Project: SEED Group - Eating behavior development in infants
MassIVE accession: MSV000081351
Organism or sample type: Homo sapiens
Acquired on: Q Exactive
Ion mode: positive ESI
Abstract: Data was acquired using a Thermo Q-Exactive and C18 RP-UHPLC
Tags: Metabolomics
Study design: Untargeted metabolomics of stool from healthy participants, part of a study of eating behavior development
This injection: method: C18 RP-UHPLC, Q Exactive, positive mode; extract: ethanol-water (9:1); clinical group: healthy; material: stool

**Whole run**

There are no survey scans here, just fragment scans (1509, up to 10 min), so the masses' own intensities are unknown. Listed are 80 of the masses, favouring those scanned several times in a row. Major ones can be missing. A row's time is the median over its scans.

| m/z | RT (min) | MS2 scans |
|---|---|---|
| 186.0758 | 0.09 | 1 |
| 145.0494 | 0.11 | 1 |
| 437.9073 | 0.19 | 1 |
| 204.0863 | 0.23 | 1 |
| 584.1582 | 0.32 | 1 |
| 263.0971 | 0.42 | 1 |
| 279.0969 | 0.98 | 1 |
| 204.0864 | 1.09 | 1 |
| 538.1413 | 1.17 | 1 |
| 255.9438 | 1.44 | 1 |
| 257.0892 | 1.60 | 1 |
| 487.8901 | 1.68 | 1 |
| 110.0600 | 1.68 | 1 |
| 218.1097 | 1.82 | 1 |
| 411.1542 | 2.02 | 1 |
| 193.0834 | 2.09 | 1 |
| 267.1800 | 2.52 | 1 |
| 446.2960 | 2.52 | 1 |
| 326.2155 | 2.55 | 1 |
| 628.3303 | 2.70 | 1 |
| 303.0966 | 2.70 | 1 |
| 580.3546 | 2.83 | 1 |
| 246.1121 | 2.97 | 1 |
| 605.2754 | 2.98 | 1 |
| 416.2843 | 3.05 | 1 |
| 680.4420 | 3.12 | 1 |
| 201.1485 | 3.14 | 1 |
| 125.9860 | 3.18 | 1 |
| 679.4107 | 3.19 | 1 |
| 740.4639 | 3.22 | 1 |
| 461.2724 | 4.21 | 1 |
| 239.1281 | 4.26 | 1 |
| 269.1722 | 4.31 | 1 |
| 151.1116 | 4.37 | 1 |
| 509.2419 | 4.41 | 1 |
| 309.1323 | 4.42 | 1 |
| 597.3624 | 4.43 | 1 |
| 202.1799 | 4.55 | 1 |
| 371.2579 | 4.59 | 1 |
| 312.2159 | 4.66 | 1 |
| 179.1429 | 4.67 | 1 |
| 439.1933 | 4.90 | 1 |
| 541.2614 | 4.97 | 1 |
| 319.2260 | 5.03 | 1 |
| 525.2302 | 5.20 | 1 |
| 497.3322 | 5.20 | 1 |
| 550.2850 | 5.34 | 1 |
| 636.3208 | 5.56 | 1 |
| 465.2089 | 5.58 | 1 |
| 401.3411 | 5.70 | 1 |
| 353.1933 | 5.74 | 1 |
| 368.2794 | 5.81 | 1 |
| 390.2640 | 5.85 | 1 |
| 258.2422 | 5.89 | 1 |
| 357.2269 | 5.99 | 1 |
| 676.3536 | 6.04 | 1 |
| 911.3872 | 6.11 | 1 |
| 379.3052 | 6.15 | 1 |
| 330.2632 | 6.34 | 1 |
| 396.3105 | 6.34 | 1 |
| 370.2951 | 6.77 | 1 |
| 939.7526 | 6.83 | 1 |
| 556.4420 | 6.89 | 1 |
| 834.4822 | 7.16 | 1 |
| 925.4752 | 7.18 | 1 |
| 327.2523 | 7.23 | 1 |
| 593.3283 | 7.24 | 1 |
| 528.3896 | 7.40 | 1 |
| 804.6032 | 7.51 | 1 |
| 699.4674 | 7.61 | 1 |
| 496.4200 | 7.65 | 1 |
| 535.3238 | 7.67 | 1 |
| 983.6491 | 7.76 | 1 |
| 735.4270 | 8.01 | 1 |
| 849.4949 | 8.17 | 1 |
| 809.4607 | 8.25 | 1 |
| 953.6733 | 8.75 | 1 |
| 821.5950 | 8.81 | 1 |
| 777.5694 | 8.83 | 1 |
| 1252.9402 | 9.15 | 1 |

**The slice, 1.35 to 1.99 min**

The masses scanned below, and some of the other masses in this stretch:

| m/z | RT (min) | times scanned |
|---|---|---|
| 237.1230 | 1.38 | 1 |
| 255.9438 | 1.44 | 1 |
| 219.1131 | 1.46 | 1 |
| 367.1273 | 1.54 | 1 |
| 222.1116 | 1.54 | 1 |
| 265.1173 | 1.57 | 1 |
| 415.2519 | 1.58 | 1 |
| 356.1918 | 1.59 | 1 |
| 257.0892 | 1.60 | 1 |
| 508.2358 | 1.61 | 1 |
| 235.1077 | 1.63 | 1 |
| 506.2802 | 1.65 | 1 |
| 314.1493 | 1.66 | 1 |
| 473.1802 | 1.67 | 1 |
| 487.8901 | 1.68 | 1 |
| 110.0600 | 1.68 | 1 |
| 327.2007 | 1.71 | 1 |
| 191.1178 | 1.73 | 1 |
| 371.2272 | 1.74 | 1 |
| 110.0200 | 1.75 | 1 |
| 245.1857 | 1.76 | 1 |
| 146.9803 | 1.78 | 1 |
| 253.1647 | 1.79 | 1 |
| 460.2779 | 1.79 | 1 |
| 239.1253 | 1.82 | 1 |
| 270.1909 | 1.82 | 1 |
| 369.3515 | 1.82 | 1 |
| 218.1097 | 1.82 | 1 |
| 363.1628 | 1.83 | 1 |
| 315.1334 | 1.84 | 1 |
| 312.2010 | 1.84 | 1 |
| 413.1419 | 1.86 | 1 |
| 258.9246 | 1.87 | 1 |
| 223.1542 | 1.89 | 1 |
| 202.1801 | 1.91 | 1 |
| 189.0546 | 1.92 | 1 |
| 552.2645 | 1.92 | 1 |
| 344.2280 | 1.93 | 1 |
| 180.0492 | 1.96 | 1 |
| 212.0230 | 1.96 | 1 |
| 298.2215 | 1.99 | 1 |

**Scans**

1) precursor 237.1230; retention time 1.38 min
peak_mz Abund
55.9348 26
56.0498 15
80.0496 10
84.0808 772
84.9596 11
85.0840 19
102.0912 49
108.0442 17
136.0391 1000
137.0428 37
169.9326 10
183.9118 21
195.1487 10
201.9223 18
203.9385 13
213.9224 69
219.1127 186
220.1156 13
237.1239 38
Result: C12H17N2O3+; most likely C12H16N2O3 as [M+H]+. No structure assigned.
Annotated peaks:
m/z 84.0808 C5H10N+
m/z 102.0912 C5H12NO+
m/z 136.0391 C7H6NO2+
m/z 219.1127 C12H15N2O2+ loss of H2O
m/z 237.1239 precursor

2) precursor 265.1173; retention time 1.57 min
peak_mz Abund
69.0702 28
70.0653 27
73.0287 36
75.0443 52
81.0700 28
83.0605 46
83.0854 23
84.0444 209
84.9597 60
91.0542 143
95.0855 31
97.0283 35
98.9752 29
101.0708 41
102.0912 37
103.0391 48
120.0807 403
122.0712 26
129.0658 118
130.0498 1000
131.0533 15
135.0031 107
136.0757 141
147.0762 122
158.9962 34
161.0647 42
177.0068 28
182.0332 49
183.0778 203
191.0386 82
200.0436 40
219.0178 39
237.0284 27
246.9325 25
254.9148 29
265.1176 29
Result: Level 3: C13H16N2O4 | [M+H]+ | Phenylacetylglutamine or isomer | NC(=O)CCC(NC(=O)Cc1ccccc1)C(=O)O.
Annotated peaks:
m/z 83.0605 C4H7N2+
m/z 84.0444 C4H6NO+
m/z 91.0542 C7H7+
m/z 101.0708 C4H9N2O+
m/z 129.0658 C5H9N2O2+
m/z 130.0498 C5H8NO3+
m/z 136.0757 C8H10NO+
m/z 147.0762 C5H11N2O3+
m/z 265.1176 precursor

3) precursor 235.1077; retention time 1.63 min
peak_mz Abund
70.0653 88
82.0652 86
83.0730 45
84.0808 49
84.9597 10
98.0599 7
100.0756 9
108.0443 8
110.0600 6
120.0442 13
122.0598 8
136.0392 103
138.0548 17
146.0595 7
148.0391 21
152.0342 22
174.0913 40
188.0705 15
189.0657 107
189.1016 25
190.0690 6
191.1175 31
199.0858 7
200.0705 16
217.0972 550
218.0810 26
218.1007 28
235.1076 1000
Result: C12H15N2O3+; most likely C12H14N2O3 as [M+H]+. No structure assigned.
Annotated peaks:
m/z 70.0653 C4H8N+
m/z 82.0652 C5H8N+
m/z 84.0808 C5H10N+
m/z 136.0392 C7H6NO2+ loss of C5H9NO
m/z 152.0342 C7H6NO3+ loss of C5H9N
m/z 174.0913 C11H12NO+ loss of CH3NO2
m/z 189.0657 C10H9N2O2+ loss of C2H6O
m/z 189.1016 C11H13N2O+ loss of CH2O2
m/z 191.1175 C11H15N2O+ loss of CO2
m/z 217.0972 C12H13N2O2+ loss of H2O
m/z 218.0810 C12H12NO3+ loss of NH3
m/z 235.1076 precursor
Candidates for C12H14N2O3 [M+H]+, with the chance of each:
Kleboxymycin, O=C1c2cccc(O)c2NC(O)C2CCCN12, p=0.44
O=C1c2cc(O)ccc2NC(O)C2CCCN12 (in silico), p=0.05
something else, p=0.51

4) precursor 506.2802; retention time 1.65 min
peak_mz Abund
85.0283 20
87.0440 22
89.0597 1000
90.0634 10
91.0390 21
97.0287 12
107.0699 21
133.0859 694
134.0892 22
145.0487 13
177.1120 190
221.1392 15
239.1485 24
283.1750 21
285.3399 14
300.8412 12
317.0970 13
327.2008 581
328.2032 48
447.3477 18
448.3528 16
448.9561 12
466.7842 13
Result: C20H44NO13+; most likely C20H40O13 as [M+NH4]+. No structure assigned.
Annotated peaks:
m/z 89.0597 C4H9O2+
m/z 177.1120 C8H17O4+
m/z 327.2008 C14H31O8+
Candidates for C20H40O13 [M+NH4]+, with the chance of each:
OCCOCCOCCOCCOCCOCCOCCOC1OC(CO)C(O)C(O)C1O (in silico), p=0.20
something else, p=0.80

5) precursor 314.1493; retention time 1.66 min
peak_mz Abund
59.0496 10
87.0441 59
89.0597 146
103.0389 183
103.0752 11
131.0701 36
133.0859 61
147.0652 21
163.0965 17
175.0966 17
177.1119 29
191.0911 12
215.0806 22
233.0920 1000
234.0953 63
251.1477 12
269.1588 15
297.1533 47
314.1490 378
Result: Ranked ion formulas (unconfirmed): C17H20N3O3+, score 0.88. The first would be C17H19N3O3 as [M+H]+. Under C17H20N3O3+: fragments: 233.0920 C12H13N2O3+, 103.0389 C4H7O3+, 87.0441 C4H7O2+. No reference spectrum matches.

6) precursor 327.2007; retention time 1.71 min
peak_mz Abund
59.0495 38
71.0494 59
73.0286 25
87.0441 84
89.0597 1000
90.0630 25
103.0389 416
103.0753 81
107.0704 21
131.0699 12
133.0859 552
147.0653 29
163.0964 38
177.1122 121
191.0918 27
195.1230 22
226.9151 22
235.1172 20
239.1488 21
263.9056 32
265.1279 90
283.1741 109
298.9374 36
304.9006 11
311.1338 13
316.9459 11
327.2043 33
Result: heptaethylene glycol, OCCOCCOCCOCCOCCOCCOCCO; C14H30O8, [M+H]+. No standard was run.
Annotated peaks:
m/z 71.0494 C4H7O+
m/z 87.0441 C4H7O2+
m/z 89.0597 C4H9O2+
m/z 103.0389 C4H7O3+
m/z 103.0753 C5H11O2+
m/z 177.1122 C8H17O4+
m/z 265.1279 C11H21O7+
m/z 283.1741 C12H27O7+ loss of C2H4O
m/z 327.2043 precursor
Candidates for C14H30O8 [M+H]+, with the chance of each:
heptaethylene glycol, OCCOCCOCCOCCOCCOCCOCCO, p=0.94
something else, p=0.06

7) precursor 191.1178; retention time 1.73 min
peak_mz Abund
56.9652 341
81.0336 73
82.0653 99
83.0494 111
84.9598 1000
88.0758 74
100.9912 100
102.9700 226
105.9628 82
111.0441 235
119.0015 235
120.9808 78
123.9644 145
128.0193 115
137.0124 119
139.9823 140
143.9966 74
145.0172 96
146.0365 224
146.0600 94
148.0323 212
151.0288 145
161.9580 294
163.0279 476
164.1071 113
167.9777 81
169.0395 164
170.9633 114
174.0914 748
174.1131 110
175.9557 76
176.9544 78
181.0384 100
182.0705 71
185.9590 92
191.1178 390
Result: Ion formula probably C11H15N2O+. Much of the strong signal is not assigned to this ion.

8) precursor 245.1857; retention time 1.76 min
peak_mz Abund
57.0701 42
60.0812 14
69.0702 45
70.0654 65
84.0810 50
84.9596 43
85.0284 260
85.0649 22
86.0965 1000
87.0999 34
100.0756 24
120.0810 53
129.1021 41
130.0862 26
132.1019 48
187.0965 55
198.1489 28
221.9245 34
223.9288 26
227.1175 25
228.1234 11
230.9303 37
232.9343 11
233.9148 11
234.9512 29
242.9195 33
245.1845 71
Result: [M+H]+ of C12H24N2O3. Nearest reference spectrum Leucylleucine, CC(C)CC(N)C(=O)NC(CC(C)C)C(=O)O; the fit is partial, so an isomer is as likely. The isomer H-Leu-Ile-OH (CCC(C)C(NC(=O)C(N)CC(C)C)C(=O)O) fits about as well.
Annotated peaks:
m/z 70.0654 C4H8N+
m/z 84.0810 C5H10N+
m/z 86.0965 C5H12N+
m/z 120.0810 C8H10N+
m/z 129.1021 C6H13N2O+
m/z 132.1019 C6H14NO2+
m/z 245.1845 precursor

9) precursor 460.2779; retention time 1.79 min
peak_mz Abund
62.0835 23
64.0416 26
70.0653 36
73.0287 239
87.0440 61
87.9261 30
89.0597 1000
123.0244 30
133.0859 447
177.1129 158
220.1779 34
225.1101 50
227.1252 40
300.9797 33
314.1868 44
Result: C19H42NO11+; most likely C19H38O11 as [M+NH4]+. No structure assigned.
Annotated peaks:
m/z 73.0287 C3H5O2+
m/z 87.0440 C4H7O2+
m/z 89.0597 C4H9O2+
m/z 177.1129 C8H17O4+
Candidates for C19H38O11 [M+NH4]+, with the chance of each:
O=COCCOCCOCCOCCOCCOCCOCCOCCOCCO (in silico), p=0.21
something else, p=0.79

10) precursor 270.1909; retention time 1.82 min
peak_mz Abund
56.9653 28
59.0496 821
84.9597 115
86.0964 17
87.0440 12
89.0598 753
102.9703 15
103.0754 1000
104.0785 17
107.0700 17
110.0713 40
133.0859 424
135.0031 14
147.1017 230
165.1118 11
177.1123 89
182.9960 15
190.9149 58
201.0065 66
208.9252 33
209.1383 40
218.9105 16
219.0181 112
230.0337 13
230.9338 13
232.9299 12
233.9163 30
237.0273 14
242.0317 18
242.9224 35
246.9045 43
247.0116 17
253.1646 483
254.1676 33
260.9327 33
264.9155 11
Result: 2,5,8,11,14-Pentaoxahexadecan-16-ol, COCCOCCOCCOCCOCCO; C11H24O6, [M+NH4]+. No standard was run.
Annotated peaks:
m/z 59.0496 C3H7O+
m/z 89.0598 C4H9O2+
m/z 103.0754 C5H11O2+
m/z 147.1017 C7H15O3+
m/z 177.1123 C8H17O4+
m/z 253.1646 C11H25O6+ loss of NH3
Candidates for C11H24O6 [M+NH4]+, with the chance of each:
2,5,8,11,14-Pentaoxahexadecan-16-ol, COCCOCCOCCOCCOCCO, p=0.91
something else, p=0.09

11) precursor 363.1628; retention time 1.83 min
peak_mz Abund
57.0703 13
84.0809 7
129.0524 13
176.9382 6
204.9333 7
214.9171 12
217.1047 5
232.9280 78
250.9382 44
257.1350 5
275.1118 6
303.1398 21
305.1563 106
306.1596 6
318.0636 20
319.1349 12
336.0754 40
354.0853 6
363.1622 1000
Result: Fragments with one fitting formula: 84.0809 C5H10N+, 57.0703 C4H9+. Formula: undetermined. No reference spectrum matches.

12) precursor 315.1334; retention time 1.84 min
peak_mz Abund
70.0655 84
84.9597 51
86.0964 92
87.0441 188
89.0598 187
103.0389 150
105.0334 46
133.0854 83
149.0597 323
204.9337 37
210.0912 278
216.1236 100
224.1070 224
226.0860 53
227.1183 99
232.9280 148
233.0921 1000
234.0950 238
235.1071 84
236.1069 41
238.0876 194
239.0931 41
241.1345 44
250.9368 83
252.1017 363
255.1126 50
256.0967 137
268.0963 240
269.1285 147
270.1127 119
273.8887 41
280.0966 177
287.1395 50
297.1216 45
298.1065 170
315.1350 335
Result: Ion formula probably C17H19N2O4+.
Annotated peaks:
m/z 70.0655 C4H8N+
m/z 86.0964 C5H12N+
m/z 87.0441 C4H7O2+
m/z 103.0389 C4H7O3+
m/z 105.0334 C7H5O+
m/z 149.0597 C9H9O2+
m/z 210.0912 C14H12NO+
m/z 224.1070 C15H14NO+ loss of C2H5NO3
m/z 226.0860 C14H12NO2+ loss of C3H7NO2
m/z 227.1183 C14H15N2O+ loss of C3H4O3
m/z 233.0921 C12H13N2O3+ loss of C5H6O
m/z 235.1071 C12H15N2O3+ loss of C5H4O
m/z 236.1069 C16H14NO+ loss of CH5NO3
m/z 241.1345 C15H17N2O+ loss of C2H2O3
m/z 252.1017 C16H14NO2+ loss of CH5NO2
m/z 255.1126 C15H15N2O2+ loss of C2H4O2
m/z 256.0967 C15H14NO3+ loss of C2H5NO
m/z 268.0963 C16H14NO3+ loss of CH5NO
m/z 269.1285 C16H17N2O2+ loss of CH2O2
m/z 270.1127 C16H16NO3+ loss of CH3NO
m/z 280.0966 C17H14NO3+ loss of H2O + NH3
m/z 287.1395 C16H19N2O3+ loss of CO
m/z 298.1065 C17H16NO4+ loss of NH3
m/z 315.1350 precursor

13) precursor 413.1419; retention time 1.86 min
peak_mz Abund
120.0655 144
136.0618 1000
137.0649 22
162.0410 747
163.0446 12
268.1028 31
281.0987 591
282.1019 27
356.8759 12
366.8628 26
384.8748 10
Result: N6-Threonylcarbamoyladenosine, C15H20N6O8, [M+H]+, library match (level 2). SMILES CC(O)C(NC(=O)Nc1ncnc2c1ncn2C1OC(CO)C(O)C1O)C(=O)O.
Annotated peaks:
m/z 120.0655 C4H10NO3+
m/z 136.0618 C5H6N5+ protonated adenine
m/z 162.0410 C6H4N5O+
m/z 281.0987 C10H13N6O4+

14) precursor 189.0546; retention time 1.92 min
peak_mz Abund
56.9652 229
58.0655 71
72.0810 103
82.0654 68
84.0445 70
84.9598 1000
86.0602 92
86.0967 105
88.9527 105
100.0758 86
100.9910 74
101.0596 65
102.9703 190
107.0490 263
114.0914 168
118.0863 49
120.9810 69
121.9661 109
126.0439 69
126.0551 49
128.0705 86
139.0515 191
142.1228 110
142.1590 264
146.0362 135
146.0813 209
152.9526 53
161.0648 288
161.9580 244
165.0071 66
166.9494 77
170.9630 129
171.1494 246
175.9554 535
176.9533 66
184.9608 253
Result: Fragments with one fitting formula: 128.0705 C6H10NO2+, 114.0914 C6H12NO+, 100.0758 C5H10NO+, 86.0602 C4H8NO+, 84.0445 C4H6NO+, 82.0654 C5H8N+, 72.0810 C4H10N+, 58.0655 C3H8N+. Formula: undetermined. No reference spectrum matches.

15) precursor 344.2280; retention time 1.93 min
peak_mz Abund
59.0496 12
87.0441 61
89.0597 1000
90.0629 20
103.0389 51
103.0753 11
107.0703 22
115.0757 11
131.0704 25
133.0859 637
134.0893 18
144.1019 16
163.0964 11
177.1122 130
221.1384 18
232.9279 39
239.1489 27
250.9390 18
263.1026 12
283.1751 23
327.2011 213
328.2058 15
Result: heptaethylene glycol, OCCOCCOCCOCCOCCOCCOCCO; C14H30O8, [M+NH4]+. No standard was run.
Annotated peaks:
m/z 87.0441 C4H7O2+
m/z 89.0597 C4H9O2+
m/z 103.0389 C4H7O3+
m/z 177.1122 C8H17O4+
m/z 327.2011 C14H31O8+ loss of NH3
Candidates for C14H30O8 [M+NH4]+, with the chance of each:
heptaethylene glycol, OCCOCCOCCOCCOCCOCCOCCO, p=0.96
something else, p=0.04

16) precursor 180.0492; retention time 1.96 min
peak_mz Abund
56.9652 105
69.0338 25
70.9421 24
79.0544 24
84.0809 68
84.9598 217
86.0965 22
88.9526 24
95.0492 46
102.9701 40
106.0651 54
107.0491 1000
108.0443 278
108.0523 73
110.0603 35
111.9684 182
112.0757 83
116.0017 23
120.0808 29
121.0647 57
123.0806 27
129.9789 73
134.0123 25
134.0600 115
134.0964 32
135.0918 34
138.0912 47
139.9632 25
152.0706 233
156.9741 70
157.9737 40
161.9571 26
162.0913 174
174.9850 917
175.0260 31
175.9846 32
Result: Ion formula probably C5H10NO6+. Possibly formed in the source. Much of the strong signal is not assigned to this ion.

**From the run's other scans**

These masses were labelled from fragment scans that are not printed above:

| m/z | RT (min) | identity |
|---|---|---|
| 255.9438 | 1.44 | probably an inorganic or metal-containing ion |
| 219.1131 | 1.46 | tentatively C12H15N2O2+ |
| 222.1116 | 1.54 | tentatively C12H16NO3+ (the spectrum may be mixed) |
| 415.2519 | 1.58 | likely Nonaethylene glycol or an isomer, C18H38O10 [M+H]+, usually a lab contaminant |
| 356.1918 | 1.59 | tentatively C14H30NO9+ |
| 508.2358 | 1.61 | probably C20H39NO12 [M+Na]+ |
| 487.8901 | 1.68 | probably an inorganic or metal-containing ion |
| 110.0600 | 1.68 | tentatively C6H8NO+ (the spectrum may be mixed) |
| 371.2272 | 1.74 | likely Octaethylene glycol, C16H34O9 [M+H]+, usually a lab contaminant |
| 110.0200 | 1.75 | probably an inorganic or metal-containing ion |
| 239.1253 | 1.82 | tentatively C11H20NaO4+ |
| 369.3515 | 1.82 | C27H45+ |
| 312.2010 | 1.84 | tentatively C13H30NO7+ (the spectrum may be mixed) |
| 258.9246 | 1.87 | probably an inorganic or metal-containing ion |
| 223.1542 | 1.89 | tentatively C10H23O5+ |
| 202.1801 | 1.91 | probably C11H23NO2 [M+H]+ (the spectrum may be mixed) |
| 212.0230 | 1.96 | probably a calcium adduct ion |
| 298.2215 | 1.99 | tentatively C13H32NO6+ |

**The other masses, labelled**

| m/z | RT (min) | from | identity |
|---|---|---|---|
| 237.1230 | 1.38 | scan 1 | probably C12H16N2O3 [M+H]+ |
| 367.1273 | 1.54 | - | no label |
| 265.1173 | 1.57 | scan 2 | tentatively Phenylacetylglutamine or an isomer, C13H16N2O4 [M+H]+ |
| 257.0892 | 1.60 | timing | probably [M+Na]+ of the molecule that gives 235.1077 (C12H14N2O3) |
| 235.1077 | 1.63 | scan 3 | probably C12H14N2O3 [M+H]+ |
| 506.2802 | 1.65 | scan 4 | probably C20H40O13 [M+NH4]+ |
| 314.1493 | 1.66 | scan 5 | no label |
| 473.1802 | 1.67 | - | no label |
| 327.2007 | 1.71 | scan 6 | heptaethylene glycol, C14H30O8 [M+H]+, usually a lab contaminant |
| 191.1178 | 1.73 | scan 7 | tentatively C11H15N2O+ (the spectrum may be mixed) |
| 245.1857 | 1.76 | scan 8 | tentatively Leucylleucine or an isomer, C12H24N2O3 [M+H]+ |
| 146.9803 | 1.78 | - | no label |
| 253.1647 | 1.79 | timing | probably [M+H]+ of the molecule that gives 270.1909 (2,5,8,11,14-Pentaoxahexadecan-16-ol), usually a lab contaminant |
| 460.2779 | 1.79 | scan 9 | probably C19H38O11 [M+NH4]+ |
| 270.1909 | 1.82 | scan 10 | 2,5,8,11,14-Pentaoxahexadecan-16-ol, C11H24O6 [M+NH4]+, usually a lab contaminant |
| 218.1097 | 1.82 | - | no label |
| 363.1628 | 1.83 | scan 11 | no label |
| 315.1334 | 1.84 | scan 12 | tentatively C17H19N2O4+ |
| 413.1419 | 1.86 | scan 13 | putatively N6-Threonylcarbamoyladenosine, C15H20N6O8 [M+H]+ |
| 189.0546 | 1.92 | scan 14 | no label |
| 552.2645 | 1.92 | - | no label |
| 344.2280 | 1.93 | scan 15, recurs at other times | heptaethylene glycol, C14H30O8 [M+NH4]+, usually a lab contaminant (perhaps background, or a peak's tail) |
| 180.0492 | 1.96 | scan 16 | tentatively C5H10NO6+ (the spectrum may be mixed) |

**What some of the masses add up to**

- At 1.63 min, 2 masses probably come from one molecule, C12H14N2O3: 235.1077 [M+H]+ and 257.0892 [M+Na]+.
- At 1.82 min, 2 masses probably come from one molecule, 2,5,8,11,14-Pentaoxahexadecan-16-ol (C11H24O6), usually a lab contaminant: 270.1909 [M+NH4]+ and 253.1647 [M+H]+.